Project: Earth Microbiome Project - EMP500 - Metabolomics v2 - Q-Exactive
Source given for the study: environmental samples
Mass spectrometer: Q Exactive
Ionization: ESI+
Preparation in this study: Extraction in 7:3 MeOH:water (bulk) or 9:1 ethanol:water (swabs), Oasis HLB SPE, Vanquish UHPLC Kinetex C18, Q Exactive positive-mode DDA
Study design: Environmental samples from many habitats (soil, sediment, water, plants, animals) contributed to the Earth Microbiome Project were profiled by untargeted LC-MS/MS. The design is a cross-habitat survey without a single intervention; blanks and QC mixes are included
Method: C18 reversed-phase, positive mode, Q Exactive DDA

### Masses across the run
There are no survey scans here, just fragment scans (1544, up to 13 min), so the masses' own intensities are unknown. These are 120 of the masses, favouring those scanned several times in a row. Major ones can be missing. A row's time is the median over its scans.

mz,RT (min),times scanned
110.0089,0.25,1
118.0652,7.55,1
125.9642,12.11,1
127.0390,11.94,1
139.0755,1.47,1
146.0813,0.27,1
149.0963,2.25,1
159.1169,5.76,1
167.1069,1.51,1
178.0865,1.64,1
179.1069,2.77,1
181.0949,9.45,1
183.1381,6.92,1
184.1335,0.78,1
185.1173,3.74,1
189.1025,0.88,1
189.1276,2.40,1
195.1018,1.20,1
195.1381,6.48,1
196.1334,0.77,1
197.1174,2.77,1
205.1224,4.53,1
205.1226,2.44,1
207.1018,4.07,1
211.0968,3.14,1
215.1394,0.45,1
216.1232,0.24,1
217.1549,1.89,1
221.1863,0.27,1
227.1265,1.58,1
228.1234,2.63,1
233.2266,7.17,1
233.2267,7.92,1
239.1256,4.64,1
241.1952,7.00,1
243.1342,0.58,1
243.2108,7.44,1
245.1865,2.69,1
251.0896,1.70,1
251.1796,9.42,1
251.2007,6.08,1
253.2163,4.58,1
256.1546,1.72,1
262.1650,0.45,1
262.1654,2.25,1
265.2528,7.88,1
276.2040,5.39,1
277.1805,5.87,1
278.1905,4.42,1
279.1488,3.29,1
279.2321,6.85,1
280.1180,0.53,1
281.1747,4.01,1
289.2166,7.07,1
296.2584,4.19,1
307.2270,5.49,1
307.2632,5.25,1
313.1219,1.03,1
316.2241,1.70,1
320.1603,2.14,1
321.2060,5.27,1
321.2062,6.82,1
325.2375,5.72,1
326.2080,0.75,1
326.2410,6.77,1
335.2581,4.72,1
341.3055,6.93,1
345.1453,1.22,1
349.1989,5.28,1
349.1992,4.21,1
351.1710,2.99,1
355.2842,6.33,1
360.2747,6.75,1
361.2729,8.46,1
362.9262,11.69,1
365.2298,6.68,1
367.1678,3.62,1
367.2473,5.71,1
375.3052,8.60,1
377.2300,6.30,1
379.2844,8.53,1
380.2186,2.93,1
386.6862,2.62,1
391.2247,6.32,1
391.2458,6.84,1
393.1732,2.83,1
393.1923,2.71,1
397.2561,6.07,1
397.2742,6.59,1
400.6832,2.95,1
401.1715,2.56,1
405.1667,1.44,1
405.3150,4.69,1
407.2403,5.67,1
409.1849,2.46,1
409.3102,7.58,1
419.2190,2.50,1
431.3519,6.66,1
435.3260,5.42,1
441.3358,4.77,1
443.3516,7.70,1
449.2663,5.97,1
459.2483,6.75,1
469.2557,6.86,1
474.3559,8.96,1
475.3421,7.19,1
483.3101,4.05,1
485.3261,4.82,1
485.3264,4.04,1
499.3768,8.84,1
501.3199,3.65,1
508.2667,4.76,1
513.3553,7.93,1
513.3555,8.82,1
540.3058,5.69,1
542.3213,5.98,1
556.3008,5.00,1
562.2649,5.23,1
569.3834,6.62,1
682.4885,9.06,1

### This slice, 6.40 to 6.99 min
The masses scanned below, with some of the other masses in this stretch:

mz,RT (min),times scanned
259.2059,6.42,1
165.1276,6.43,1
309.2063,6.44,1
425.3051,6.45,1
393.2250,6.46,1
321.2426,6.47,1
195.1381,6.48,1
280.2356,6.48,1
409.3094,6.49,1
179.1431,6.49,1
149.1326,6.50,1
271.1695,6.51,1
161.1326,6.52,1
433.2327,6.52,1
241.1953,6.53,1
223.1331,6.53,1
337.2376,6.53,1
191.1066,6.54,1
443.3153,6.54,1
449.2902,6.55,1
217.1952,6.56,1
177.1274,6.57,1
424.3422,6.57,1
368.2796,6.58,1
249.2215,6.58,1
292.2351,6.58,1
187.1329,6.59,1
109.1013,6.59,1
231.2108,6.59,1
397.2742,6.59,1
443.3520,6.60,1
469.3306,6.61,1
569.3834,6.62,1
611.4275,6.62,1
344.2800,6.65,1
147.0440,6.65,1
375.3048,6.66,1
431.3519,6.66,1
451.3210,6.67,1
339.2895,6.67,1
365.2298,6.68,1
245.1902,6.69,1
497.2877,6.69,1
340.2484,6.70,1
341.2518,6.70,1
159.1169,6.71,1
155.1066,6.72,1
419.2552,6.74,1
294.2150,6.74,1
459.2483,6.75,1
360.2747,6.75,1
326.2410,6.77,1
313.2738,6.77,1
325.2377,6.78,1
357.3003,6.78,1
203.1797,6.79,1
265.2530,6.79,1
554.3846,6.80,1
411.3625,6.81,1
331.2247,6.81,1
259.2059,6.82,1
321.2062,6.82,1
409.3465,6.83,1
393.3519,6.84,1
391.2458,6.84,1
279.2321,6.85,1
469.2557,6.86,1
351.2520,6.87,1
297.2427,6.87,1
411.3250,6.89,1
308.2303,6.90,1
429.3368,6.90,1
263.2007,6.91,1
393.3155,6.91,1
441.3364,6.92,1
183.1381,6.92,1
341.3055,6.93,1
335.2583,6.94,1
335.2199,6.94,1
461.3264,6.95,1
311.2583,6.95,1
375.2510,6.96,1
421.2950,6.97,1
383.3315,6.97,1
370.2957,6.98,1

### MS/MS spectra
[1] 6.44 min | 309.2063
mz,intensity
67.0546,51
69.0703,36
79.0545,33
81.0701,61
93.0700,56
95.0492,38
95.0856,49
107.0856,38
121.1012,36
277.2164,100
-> Composition C18H29O4+; not identified further.
Fragment ions:
- m/z 67.0546 C5H7+
- m/z 69.0703 C5H9+
- m/z 79.0545 C6H7+
- m/z 81.0701 C6H9+
- m/z 93.0700 C7H9+
- m/z 95.0492 C6H7O+
- m/z 95.0856 C7H11+
- m/z 107.0856 C8H11+

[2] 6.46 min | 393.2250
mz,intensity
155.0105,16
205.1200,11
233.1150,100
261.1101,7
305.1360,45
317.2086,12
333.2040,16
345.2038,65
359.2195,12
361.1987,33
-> Likely formula C20H34O6 ([M+Na]+, ion C20H34NaO6+).
Fragment ions:
- m/z 205.1200 C11H18NaO2+ loss of C9H16O4
- m/z 233.1150 C12H18NaO3+ loss of C8H16O3
- m/z 261.1101 C13H18NaO4+ loss of C7H16O2
- m/z 305.1360 C15H22NaO5+ loss of C5H12O
- m/z 317.2086 C18H30NaO3+ loss of C2H4O3
- m/z 333.2040 C18H30NaO4+ loss of C2H4O2
- m/z 345.2038 C19H30NaO4+ loss of CH4O2
- m/z 361.1987 C19H30NaO5+ loss of CH4O

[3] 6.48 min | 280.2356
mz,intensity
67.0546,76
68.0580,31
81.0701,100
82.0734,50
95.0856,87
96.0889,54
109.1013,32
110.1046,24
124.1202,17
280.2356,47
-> Composition C18H31O2+; not identified further. What was isolated is the M+1 isotope of that ion.

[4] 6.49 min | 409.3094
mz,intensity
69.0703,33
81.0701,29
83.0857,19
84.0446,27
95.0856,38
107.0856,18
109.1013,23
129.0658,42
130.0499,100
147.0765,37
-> Candidate ion formulas, none certain: C20H45N2O4S+ 0.70. If right, neutral C20H44N2O4S, [M+H]+. Assuming C20H45N2O4S+: assigned product ions: 147.0765 C5H11N2O3+, 130.0499 C5H8NO3+, 129.0658 C5H9N2O2+, 109.1013 C8H13+, 107.0856 C8H11+, 95.0856 C7H11+, 84.0446 C4H6NO+, 83.0857 C6H11+, 81.0701 C6H9+, 69.0703 C5H9+.

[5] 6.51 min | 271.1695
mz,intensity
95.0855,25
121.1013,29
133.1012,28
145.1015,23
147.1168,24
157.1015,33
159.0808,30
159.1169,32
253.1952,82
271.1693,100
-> Composition C18H23O2+; not identified further. This scan alone may not settle the call.
Fragment ions:
- m/z 95.0855 C7H11+ loss of C11H12O2
- m/z 145.1015 C11H13+ loss of C7H10O2
- m/z 157.1015 C12H13+ loss of C6H10O2
- m/z 159.0808 C11H11O+ loss of C7H12O
- m/z 159.1169 C12H15+ loss of C6H8O2
- m/z 271.1693 precursor

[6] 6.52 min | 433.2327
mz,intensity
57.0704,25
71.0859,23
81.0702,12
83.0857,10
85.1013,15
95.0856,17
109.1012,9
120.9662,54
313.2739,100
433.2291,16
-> Composition C19H39NaO7P+; not identified further.

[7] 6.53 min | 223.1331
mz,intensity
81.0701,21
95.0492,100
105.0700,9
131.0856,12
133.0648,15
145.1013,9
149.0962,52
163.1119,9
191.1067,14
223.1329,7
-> Composition C13H19O3+; not identified further.
Fragment ions:
- m/z 81.0701 C6H9+ loss of C7H10O3
- m/z 95.0492 C6H7O+ loss of C7H12O2
- m/z 105.0700 C8H9+ loss of C5H10O3
- m/z 131.0856 C10H11+ loss of C3H8O3
- m/z 133.0648 C9H9O+ loss of C4H10O2
- m/z 145.1013 C11H13+ loss of C2H6O3
- m/z 149.0962 C10H13O+ loss of C3H6O2
- m/z 163.1119 C11H15O+ loss of C2H4O2
- m/z 191.1067 C12H15O2+ loss of CH4O
- m/z 223.1329 precursor

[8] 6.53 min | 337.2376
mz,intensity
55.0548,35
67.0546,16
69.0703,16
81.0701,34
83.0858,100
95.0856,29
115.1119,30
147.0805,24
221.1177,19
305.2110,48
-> Composition C20H33O4+; not identified further. This scan alone may not settle the call.
Fragment ions:
- m/z 55.0548 C4H7+
- m/z 67.0546 C5H7+
- m/z 69.0703 C5H9+
- m/z 81.0701 C6H9+
- m/z 83.0858 C6H11+
- m/z 95.0856 C7H11+
- m/z 115.1119 C7H15O+
- m/z 147.0805 C10H11O+ loss of C10H22O3
- m/z 221.1177 C13H17O3+ loss of C7H16O
- m/z 305.2110 C19H29O3+ loss of CH4O

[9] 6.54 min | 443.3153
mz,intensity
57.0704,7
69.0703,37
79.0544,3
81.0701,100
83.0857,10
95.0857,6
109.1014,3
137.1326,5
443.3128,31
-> Likely formula C28H42O4 ([M+H]+, ion C28H43O4+).
Fragment ions:
- m/z 57.0704 C4H9+
- m/z 69.0703 C5H9+
- m/z 81.0701 C6H9+
- m/z 83.0857 C6H11+
- m/z 95.0857 C7H11+
- m/z 137.1326 C10H17+
- m/z 443.3128 precursor

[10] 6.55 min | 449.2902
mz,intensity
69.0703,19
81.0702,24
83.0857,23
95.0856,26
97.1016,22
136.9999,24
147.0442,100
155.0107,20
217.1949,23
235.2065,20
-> Likely formula C26H40O6 ([M+H]+, ion C26H41O6+).
Fragment ions:
- m/z 69.0703 C5H9+
- m/z 81.0702 C6H9+
- m/z 83.0857 C6H11+
- m/z 95.0856 C7H11+
- m/z 97.1016 C7H13+
- m/z 147.0442 C9H7O2+
- m/z 217.1949 C16H25+
- m/z 235.2065 C16H27O+

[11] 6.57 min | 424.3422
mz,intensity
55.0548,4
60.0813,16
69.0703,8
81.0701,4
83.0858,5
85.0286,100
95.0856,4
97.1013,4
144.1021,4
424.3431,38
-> Composition C25H46NO4+; not identified further.
Fragment ions:
- m/z 60.0813 C3H10N+
- m/z 69.0703 C5H9+
- m/z 83.0858 C6H11+
- m/z 85.0286 C4H5O2+
- m/z 424.3431 precursor

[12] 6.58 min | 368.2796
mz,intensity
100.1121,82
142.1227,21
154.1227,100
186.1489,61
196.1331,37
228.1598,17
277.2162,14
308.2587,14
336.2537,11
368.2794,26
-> Composition C21H38NO4+; not identified further.
Fragment ions:
- m/z 100.1121 C6H14N+
- m/z 142.1227 C8H16NO+
- m/z 154.1227 C9H16NO+
- m/z 186.1489 C10H20NO2+ loss of C11H18O2
- m/z 196.1331 C11H18NO2+ loss of C10H20O2
- m/z 228.1598 C12H22NO3+ loss of C9H16O
- m/z 277.2162 C18H29O2+ loss of C3H9NO2
- m/z 308.2587 C19H34NO2+ loss of C2H4O2
- m/z 336.2537 C20H34NO3+ loss of CH4O
- m/z 368.2794 precursor

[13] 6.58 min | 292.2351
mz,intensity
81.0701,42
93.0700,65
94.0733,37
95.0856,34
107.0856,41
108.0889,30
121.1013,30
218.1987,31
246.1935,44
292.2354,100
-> Composition C19H31O2+; not identified further. What was isolated is the M+1 isotope of that ion.

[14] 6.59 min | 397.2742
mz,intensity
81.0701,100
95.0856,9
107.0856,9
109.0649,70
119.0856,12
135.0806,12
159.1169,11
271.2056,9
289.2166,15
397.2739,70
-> Composition C26H37O3+; not identified further. Class: Steroids and steroid derivatives.
Fragment ions:
- m/z 81.0701 C6H9+
- m/z 95.0856 C7H11+
- m/z 107.0856 C8H11+
- m/z 109.0649 C7H9O+
- m/z 119.0856 C9H11+
- m/z 135.0806 C9H11O+
- m/z 159.1169 C12H15+
- m/z 271.2056 C19H27O+ loss of C7H10O2
- m/z 289.2166 C19H29O2+ loss of C7H8O
- m/z 397.2739 precursor

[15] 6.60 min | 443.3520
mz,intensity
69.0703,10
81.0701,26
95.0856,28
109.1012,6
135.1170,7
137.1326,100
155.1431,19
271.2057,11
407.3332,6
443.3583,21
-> Composition C29H47O3+; not identified further. Class: Steroids and steroid derivatives.
Fragment ions:
- m/z 69.0703 C5H9+
- m/z 81.0701 C6H9+
- m/z 95.0856 C7H11+
- m/z 109.1012 C8H13+
- m/z 137.1326 C10H17+
- m/z 155.1431 C10H19O+
- m/z 271.2057 C19H27O+ loss of C10H20O2

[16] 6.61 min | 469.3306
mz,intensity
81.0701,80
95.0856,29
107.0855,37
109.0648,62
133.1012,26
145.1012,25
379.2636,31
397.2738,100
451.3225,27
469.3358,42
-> Composition C30H45O4+; not identified further.
Fragment ions:
- m/z 81.0701 C6H9+
- m/z 95.0856 C7H11+
- m/z 107.0855 C8H11+
- m/z 109.0648 C7H9O+
- m/z 145.1012 C11H13+
- m/z 379.2636 C26H35O2+ loss of C4H10O2
- m/z 397.2738 C26H37O3+ loss of C4H8O
- m/z 469.3358 precursor

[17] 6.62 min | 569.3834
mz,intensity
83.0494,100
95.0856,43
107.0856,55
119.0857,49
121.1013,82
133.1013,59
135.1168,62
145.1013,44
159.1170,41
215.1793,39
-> Ion formula probably C35H53O6+.
Fragment ions:
- m/z 83.0494 C5H7O+
- m/z 95.0856 C7H11+
- m/z 107.0856 C8H11+
- m/z 119.0857 C9H11+
- m/z 145.1013 C11H13+
- m/z 159.1170 C12H15+
- m/z 215.1793 C16H23+

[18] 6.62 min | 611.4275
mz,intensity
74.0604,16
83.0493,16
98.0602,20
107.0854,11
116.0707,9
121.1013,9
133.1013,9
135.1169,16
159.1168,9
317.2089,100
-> Ion formula probably C36H60NaO6+. This ion alone may not settle the call.
Fragment ions:
- m/z 83.0493 C5H7O+
- m/z 107.0854 C8H11+
- m/z 159.1168 C12H15+
- m/z 317.2089 C18H30NaO3+

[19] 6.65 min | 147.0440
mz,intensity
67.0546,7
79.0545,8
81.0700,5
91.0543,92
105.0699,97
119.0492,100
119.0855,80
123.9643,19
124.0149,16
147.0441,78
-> Composition C9H7O2+; not identified further.

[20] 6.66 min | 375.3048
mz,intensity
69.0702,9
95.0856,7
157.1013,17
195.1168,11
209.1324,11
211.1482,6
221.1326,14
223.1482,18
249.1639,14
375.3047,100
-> Ion formula probably C28H39+. This scan alone may not settle the call.
Fragment ions:
- m/z 69.0702 C5H9+
- m/z 95.0856 C7H11+
- m/z 157.1013 C12H13+
- m/z 195.1168 C15H15+ loss of C13H24
- m/z 209.1324 C16H17+ loss of C12H22
- m/z 211.1482 C16H19+ loss of C12H20
- m/z 221.1326 C17H17+ loss of C11H22
- m/z 223.1482 C17H19+ loss of C11H20
- m/z 249.1639 C19H21+ loss of C9H18
- m/z 375.3047 precursor

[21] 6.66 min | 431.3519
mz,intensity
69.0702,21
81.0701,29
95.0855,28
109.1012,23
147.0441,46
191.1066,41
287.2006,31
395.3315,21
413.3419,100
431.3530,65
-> Likely formula C28H46O3 ([M+H]+, ion C28H47O3+).
Fragment ions:
- m/z 69.0702 C5H9+
- m/z 81.0701 C6H9+
- m/z 95.0855 C7H11+
- m/z 109.1012 C8H13+
- m/z 147.0441 C9H7O2+
- m/z 191.1066 C12H15O2+
- m/z 287.2006 C19H27O2+ loss of C9H20O
- m/z 395.3315 C28H43O+ loss of 2 H2O
- m/z 413.3419 C28H45O2+ loss of H2O
- m/z 431.3530 precursor

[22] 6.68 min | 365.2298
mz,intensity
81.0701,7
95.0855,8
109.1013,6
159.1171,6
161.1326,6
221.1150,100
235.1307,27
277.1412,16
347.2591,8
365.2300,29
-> Ion formula probably C19H34NaO5+. This ion alone may not settle the call.
Fragment ions:
- m/z 81.0701 C6H9+
- m/z 95.0855 C7H11+
- m/z 109.1013 C8H13+
- m/z 159.1171 C12H15+
- m/z 161.1326 C12H17+
- m/z 221.1150 C11H18NaO3+ loss of C8H16O2
- m/z 235.1307 C12H20NaO3+ loss of C7H14O2
- m/z 277.1412 C14H22NaO4+ loss of C5H12O
- m/z 365.2300 precursor

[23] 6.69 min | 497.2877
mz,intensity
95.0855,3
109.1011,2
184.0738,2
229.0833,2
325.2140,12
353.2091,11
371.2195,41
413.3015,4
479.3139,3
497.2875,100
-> Likely formula C28H42O6 ([M+Na]+, ion C28H42NaO6+).
Fragment ions:
- m/z 95.0855 C7H11+
- m/z 109.1011 C8H13+
- m/z 229.0833 C12H14NaO3+
- m/z 325.2140 C20H30NaO2+ loss of C8H12O4
- m/z 353.2091 C21H30NaO3+ loss of C7H12O3
- m/z 371.2195 C21H32NaO4+ loss of C7H10O2
- m/z 413.3015 C25H42NaO3+ loss of C3O3
- m/z 497.2875 precursor

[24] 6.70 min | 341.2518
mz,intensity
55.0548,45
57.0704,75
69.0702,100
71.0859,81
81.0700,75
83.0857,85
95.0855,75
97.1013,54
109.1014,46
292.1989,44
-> Likely formula C19H30O4 ([M+NH4]+, ion C19H34NO4+). What was isolated is the M+1 isotope of that ion.

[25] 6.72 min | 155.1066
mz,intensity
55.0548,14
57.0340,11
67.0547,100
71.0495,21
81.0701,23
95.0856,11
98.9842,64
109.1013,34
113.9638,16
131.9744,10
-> Likely formula C9H14O2 ([M+H]+, ion C9H15O2+).
Fragment ions:
- m/z 55.0548 C4H7+ loss of C5H8O2
- m/z 57.0340 C3H5O+ loss of C6H10O
- m/z 67.0547 C5H7+ loss of C4H8O2
- m/z 71.0495 C4H7O+ loss of C5H8O
- m/z 81.0701 C6H9+ loss of C3H6O2
- m/z 95.0856 C7H11+ loss of C2H4O2
- m/z 109.1013 C8H13+ loss of CH2O2

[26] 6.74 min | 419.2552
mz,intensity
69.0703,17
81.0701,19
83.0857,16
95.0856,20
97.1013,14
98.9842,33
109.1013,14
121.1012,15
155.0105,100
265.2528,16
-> Tentatively CPA(18:1(9Z)/0:0), CCCCCCCCC=CCCCCCCCC(=O)OCC1COP(=O)(O)O1 or a related isomer (C21H39O6P, [M+H]+).
Fragment ions:
- m/z 69.0703 C5H9+
- m/z 81.0701 C6H9+
- m/z 83.0857 C6H11+
- m/z 95.0856 C7H11+
- m/z 97.1013 C7H13+
- m/z 98.9842 H4O4P+
- m/z 109.1013 C8H13+
- m/z 155.0105 C3H8O5P+
- m/z 265.2528 C18H33O+ loss of C3H7O5P

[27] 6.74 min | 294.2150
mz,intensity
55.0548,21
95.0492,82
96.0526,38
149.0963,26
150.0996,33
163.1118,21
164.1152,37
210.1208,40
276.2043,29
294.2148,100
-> Composition C18H29O3+; not identified further. What was isolated is the M+1 isotope of that ion.

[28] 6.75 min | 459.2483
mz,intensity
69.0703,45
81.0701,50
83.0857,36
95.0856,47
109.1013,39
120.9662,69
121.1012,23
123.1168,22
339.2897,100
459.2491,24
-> Composition C21H41NaO7P+; not identified further. Class: Glycerophospholipids. This scan alone may not settle the call.
Fragment ions:
- m/z 69.0703 C5H9+
- m/z 81.0701 C6H9+
- m/z 83.0857 C6H11+
- m/z 95.0856 C7H11+
- m/z 109.1013 C8H13+
- m/z 123.1168 C9H15+
- m/z 459.2491 precursor

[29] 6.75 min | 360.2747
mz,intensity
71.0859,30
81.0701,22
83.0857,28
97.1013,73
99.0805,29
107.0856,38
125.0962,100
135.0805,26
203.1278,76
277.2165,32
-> Likely formula C19H34O5 ([M+NH4]+, ion C19H38NO5+).
Possible structures for C19H34O5 [M+NH4]+ (probability):
- 10-nonanoyloxy-10-oxodecanoic acid, CCCCCCCCC(=O)OC(=O)CCCCCCCCC(=O)O 8%
- 9-decanoyloxy-9-oxononanoic acid, CCCCCCCCCC(=O)OC(=O)CCCCCCCC(=O)O 4%
- not listed 88%
Fragment ions:
- m/z 71.0859 C5H11+
- m/z 81.0701 C6H9+
- m/z 83.0857 C6H11+
- m/z 97.1013 C7H13+
- m/z 99.0805 C6H11O+
- m/z 107.0856 C8H11+
- m/z 125.0962 C8H13O+
- m/z 135.0805 C9H11O+
- m/z 203.1278 C10H19O4+ loss of C9H19NO
- m/z 277.2165 C18H29O2+

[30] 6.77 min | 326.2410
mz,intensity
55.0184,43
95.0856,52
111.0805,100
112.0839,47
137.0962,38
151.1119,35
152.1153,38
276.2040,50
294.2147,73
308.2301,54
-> Ion formula probably C19H33O4+. What was isolated is the M+1 isotope of that ion.

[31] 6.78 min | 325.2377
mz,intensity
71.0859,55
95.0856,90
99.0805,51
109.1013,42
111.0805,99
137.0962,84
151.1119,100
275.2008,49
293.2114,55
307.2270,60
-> Tentatively the lipid FA 18:3;O2 methyl ester (C19H32O4, [M+H]+).
Fragment ions:
- m/z 71.0859 C5H11+
- m/z 95.0856 C7H11+
- m/z 99.0805 C6H11O+
- m/z 109.1013 C8H13+
- m/z 111.0805 C7H11O+
- m/z 137.0962 C9H13O+ loss of C10H20O3
- m/z 151.1119 C10H15O+ loss of C9H18O3
- m/z 275.2008 C18H27O2+
- m/z 293.2114 C18H29O3+ loss of CH4O
- m/z 307.2270 C19H31O3+ loss of H2O

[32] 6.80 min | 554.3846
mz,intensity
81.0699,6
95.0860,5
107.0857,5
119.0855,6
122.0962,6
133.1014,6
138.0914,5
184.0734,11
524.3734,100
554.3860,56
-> Ion formula probably C34H52NO5+.
Fragment ions:
- m/z 81.0699 C6H9+
- m/z 95.0860 C7H11+
- m/z 107.0857 C8H11+
- m/z 119.0855 C9H11+
- m/z 122.0962 C8H12N+
- m/z 138.0914 C8H12NO+
- m/z 524.3734 C33H50NO4+ loss of CH2O
- m/z 554.3860 precursor

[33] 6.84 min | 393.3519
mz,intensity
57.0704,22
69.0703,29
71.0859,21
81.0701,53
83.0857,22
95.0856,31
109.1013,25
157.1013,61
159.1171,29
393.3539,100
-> Ion formula probably C29H45+. This ion alone may not settle the call.
Fragment ions:
- m/z 57.0704 C4H9+
- m/z 69.0703 C5H9+
- m/z 71.0859 C5H11+
- m/z 81.0701 C6H9+
- m/z 83.0857 C6H11+
- m/z 95.0856 C7H11+
- m/z 109.1013 C8H13+
- m/z 157.1013 C12H13+
- m/z 159.1171 C12H15+
- m/z 393.3539 precursor

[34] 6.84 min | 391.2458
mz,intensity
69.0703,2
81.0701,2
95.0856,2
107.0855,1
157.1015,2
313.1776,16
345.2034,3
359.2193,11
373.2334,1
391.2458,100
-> Ion formula probably C21H36NaO5+.
Fragment ions:
- m/z 69.0703 C5H9+
- m/z 81.0701 C6H9+
- m/z 95.0856 C7H11+
- m/z 107.0855 C8H11+
- m/z 157.1015 C12H13+
- m/z 345.2034 C19H30NaO4+ loss of C2H6O
- m/z 359.2193 C20H32NaO4+ loss of CH4O
- m/z 391.2458 precursor

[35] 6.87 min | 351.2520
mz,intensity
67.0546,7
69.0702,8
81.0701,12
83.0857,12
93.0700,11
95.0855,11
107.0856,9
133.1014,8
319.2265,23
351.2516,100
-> Likely formula C21H34O4 ([M+H]+, ion C21H35O4+).
Fragment ions:
- m/z 67.0546 C5H7+
- m/z 69.0702 C5H9+
- m/z 81.0701 C6H9+
- m/z 83.0857 C6H11+
- m/z 93.0700 C7H9+
- m/z 95.0855 C7H11+
- m/z 107.0856 C8H11+
- m/z 319.2265 C20H31O3+ loss of CH4O
- m/z 351.2516 precursor

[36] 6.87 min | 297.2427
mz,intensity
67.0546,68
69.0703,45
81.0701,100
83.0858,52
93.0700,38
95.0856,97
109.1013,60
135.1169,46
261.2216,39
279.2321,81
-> Tentatively the lipid FA 18:1;O2 (C18H34O4, [M+H-H2O]+).
Fragment ions:
- m/z 67.0546 C5H7+
- m/z 69.0703 C5H9+
- m/z 81.0701 C6H9+
- m/z 83.0858 C6H11+
- m/z 93.0700 C7H9+
- m/z 95.0856 C7H11+
- m/z 109.1013 C8H13+ loss of C10H20O3
- m/z 261.2216 C18H29O+ loss of 2 H2O
- m/z 279.2321 C18H31O2+ loss of H2O

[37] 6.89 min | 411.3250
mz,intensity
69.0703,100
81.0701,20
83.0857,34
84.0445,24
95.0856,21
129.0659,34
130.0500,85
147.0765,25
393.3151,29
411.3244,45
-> Composition C28H43O2+; not identified further. This scan alone may not settle the call.
Fragment ions:
- m/z 69.0703 C5H9+
- m/z 81.0701 C6H9+
- m/z 83.0857 C6H11+
- m/z 95.0856 C7H11+
- m/z 393.3151 C28H41O+ loss of H2O
- m/z 411.3244 precursor

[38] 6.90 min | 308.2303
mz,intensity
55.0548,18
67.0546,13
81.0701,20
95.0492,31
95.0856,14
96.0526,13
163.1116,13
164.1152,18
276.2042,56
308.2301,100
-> Ion formula probably C19H31O3+. What was isolated is the M+1 isotope of that ion.

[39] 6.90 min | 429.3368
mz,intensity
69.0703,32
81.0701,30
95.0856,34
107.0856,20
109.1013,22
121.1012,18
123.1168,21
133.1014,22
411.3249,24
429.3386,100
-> [M+H]+ of Ergosterol peroxide (C28H44O3); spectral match. CC(C)C(C)C=CC(C)C1CCC2C1(C)CCC1C23C=CC2(CC(O)CCC12C)OO3 No standard was run, so an isomer is possible.
Fragment ions:
- m/z 69.0703 C5H9+
- m/z 81.0701 C6H9+
- m/z 95.0856 C7H11+
- m/z 107.0856 C8H11+
- m/z 109.1013 C8H13+
- m/z 123.1168 C9H15+
- m/z 411.3249 C28H43O2+ loss of H2O
- m/z 429.3386 precursor

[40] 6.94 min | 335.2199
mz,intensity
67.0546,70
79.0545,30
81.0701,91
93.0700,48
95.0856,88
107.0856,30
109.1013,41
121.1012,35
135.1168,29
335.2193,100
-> Likely formula C18H32O4 ([M+Na]+, ion C18H32NaO4+).
Fragment ions:
- m/z 67.0546 C5H7+
- m/z 79.0545 C6H7+
- m/z 81.0701 C6H9+
- m/z 93.0700 C7H9+
- m/z 95.0856 C7H11+
- m/z 107.0856 C8H11+
- m/z 109.1013 C8H13+
- m/z 335.2193 precursor

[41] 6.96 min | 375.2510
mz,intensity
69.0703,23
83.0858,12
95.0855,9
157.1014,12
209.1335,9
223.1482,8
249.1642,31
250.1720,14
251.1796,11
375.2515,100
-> Composition C21H36NaO4+; not identified further. This ion alone may not settle the call.
Fragment ions:
- m/z 69.0703 C5H9+
- m/z 83.0858 C6H11+
- m/z 95.0855 C7H11+
- m/z 157.1014 C12H13+
- m/z 251.1796 C19H23+
- m/z 375.2515 precursor

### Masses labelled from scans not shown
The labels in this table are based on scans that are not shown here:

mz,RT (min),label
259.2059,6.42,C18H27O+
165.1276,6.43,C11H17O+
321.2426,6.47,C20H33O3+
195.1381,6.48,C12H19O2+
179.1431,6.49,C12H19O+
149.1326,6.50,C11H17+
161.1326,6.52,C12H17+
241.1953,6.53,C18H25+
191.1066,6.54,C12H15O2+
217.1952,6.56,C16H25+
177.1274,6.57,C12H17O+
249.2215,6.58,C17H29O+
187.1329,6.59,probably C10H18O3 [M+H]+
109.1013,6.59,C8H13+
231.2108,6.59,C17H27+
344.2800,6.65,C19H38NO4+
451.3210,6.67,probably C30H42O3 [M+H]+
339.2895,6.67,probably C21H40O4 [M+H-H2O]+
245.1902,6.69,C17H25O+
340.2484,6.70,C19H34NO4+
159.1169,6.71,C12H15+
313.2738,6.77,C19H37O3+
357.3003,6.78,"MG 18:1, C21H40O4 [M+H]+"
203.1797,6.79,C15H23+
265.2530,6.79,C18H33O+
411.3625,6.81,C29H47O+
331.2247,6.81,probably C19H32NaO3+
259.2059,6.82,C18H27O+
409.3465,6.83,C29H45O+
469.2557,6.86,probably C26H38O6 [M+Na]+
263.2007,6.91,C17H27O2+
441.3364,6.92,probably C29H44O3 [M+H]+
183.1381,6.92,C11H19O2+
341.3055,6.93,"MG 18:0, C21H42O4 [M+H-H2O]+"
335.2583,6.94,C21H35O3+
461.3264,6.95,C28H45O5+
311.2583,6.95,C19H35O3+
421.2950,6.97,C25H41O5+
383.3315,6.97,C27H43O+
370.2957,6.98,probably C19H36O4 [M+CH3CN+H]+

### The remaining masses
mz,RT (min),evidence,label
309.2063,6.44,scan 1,C18H29O4+
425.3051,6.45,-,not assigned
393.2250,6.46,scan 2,probably C20H34O6 [M+Na]+
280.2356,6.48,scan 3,perhaps an isotope peak of C18H31O2+
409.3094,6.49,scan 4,not assigned
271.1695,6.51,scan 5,probably C18H23O2+
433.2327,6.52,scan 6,probably C19H39NaO7P+
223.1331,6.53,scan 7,C13H19O3+
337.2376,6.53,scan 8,probably C20H33O4+
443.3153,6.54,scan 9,probably C28H42O4 [M+H]+
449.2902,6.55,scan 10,probably C26H40O6 [M+H]+
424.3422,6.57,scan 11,C25H46NO4+
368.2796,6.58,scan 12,C21H38NO4+
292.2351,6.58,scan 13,perhaps an isotope peak of C19H31O2+
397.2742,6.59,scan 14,C26H37O3+
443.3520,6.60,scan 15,C29H47O3+
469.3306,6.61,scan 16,C30H45O4+
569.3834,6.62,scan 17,tentatively C35H53O6+
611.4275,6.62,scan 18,tentatively C36H60NaO6+
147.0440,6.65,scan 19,probably C9H7O2+
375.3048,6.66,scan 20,tentatively C28H39+
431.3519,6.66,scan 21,probably C28H46O3 [M+H]+
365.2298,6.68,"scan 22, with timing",probably [M+Na]+ of the molecule that gives 360.2747 (C19H34O5)
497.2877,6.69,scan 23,probably C28H42O6 [M+Na]+
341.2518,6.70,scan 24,perhaps an isotope peak of C19H34NO4+
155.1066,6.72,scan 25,probably C9H14O2 [M+H]+
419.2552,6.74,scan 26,"tentatively CPA(18:1(9Z)/0:0) or an isomer, C21H39O6P [M+H]+"
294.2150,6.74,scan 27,perhaps an isotope peak of C18H29O3+
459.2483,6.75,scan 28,probably C21H41NaO7P+
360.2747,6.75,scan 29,probably C19H34O5 [M+NH4]+
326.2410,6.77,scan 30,perhaps an isotope peak of C19H33O4+
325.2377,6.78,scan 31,"tentatively FA 18:3;O2 methyl ester, C19H32O4 [M+H]+"
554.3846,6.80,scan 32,tentatively C34H52NO5+
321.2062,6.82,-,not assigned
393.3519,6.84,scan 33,tentatively C29H45+
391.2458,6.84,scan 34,tentatively C21H36NaO5+
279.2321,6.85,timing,probably [M+H-2H2O]+ of the molecule that gives 297.2427 (tentatively FA 18:1;O2)
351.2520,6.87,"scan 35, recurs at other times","probably C21H34O4 [M+H]+ (perhaps background, or a peak's tail)"
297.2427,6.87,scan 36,"tentatively FA 18:1;O2, C18H34O4 [M+H-H2O]+"
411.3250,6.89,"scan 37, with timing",probably [M+H-H2O]+ of the molecule that gives 429.3368 (putatively Ergosterol peroxide)
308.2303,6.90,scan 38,perhaps an isotope peak of C19H31O3+
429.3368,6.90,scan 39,"putatively Ergosterol peroxide, C28H44O3 [M+H]+"
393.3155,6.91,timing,probably [M+H-2H2O]+ of the molecule that gives 429.3368 (putatively Ergosterol peroxide)
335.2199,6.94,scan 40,probably C18H32O4 [M+Na]+
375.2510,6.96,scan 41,probably C21H36NaO4+

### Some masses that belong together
- At 6.75 min, 2 masses probably come from one molecule, C19H34O5: 360.2747 [M+NH4]+ and 365.2298 [M+Na]+.
- At 6.87 min, 2 masses probably come from one molecule, tentatively FA 18:1;O2 (C18H34O4): 297.2427 [M+H-H2O]+ and 279.2321 [M+H-2H2O]+.
- At 6.90 min, 3 masses probably come from one molecule, putatively Ergosterol peroxide (C28H44O3): 429.3368 [M+H]+, 411.3250 [M+H-H2O]+ and 393.3155 [M+H-2H2O]+.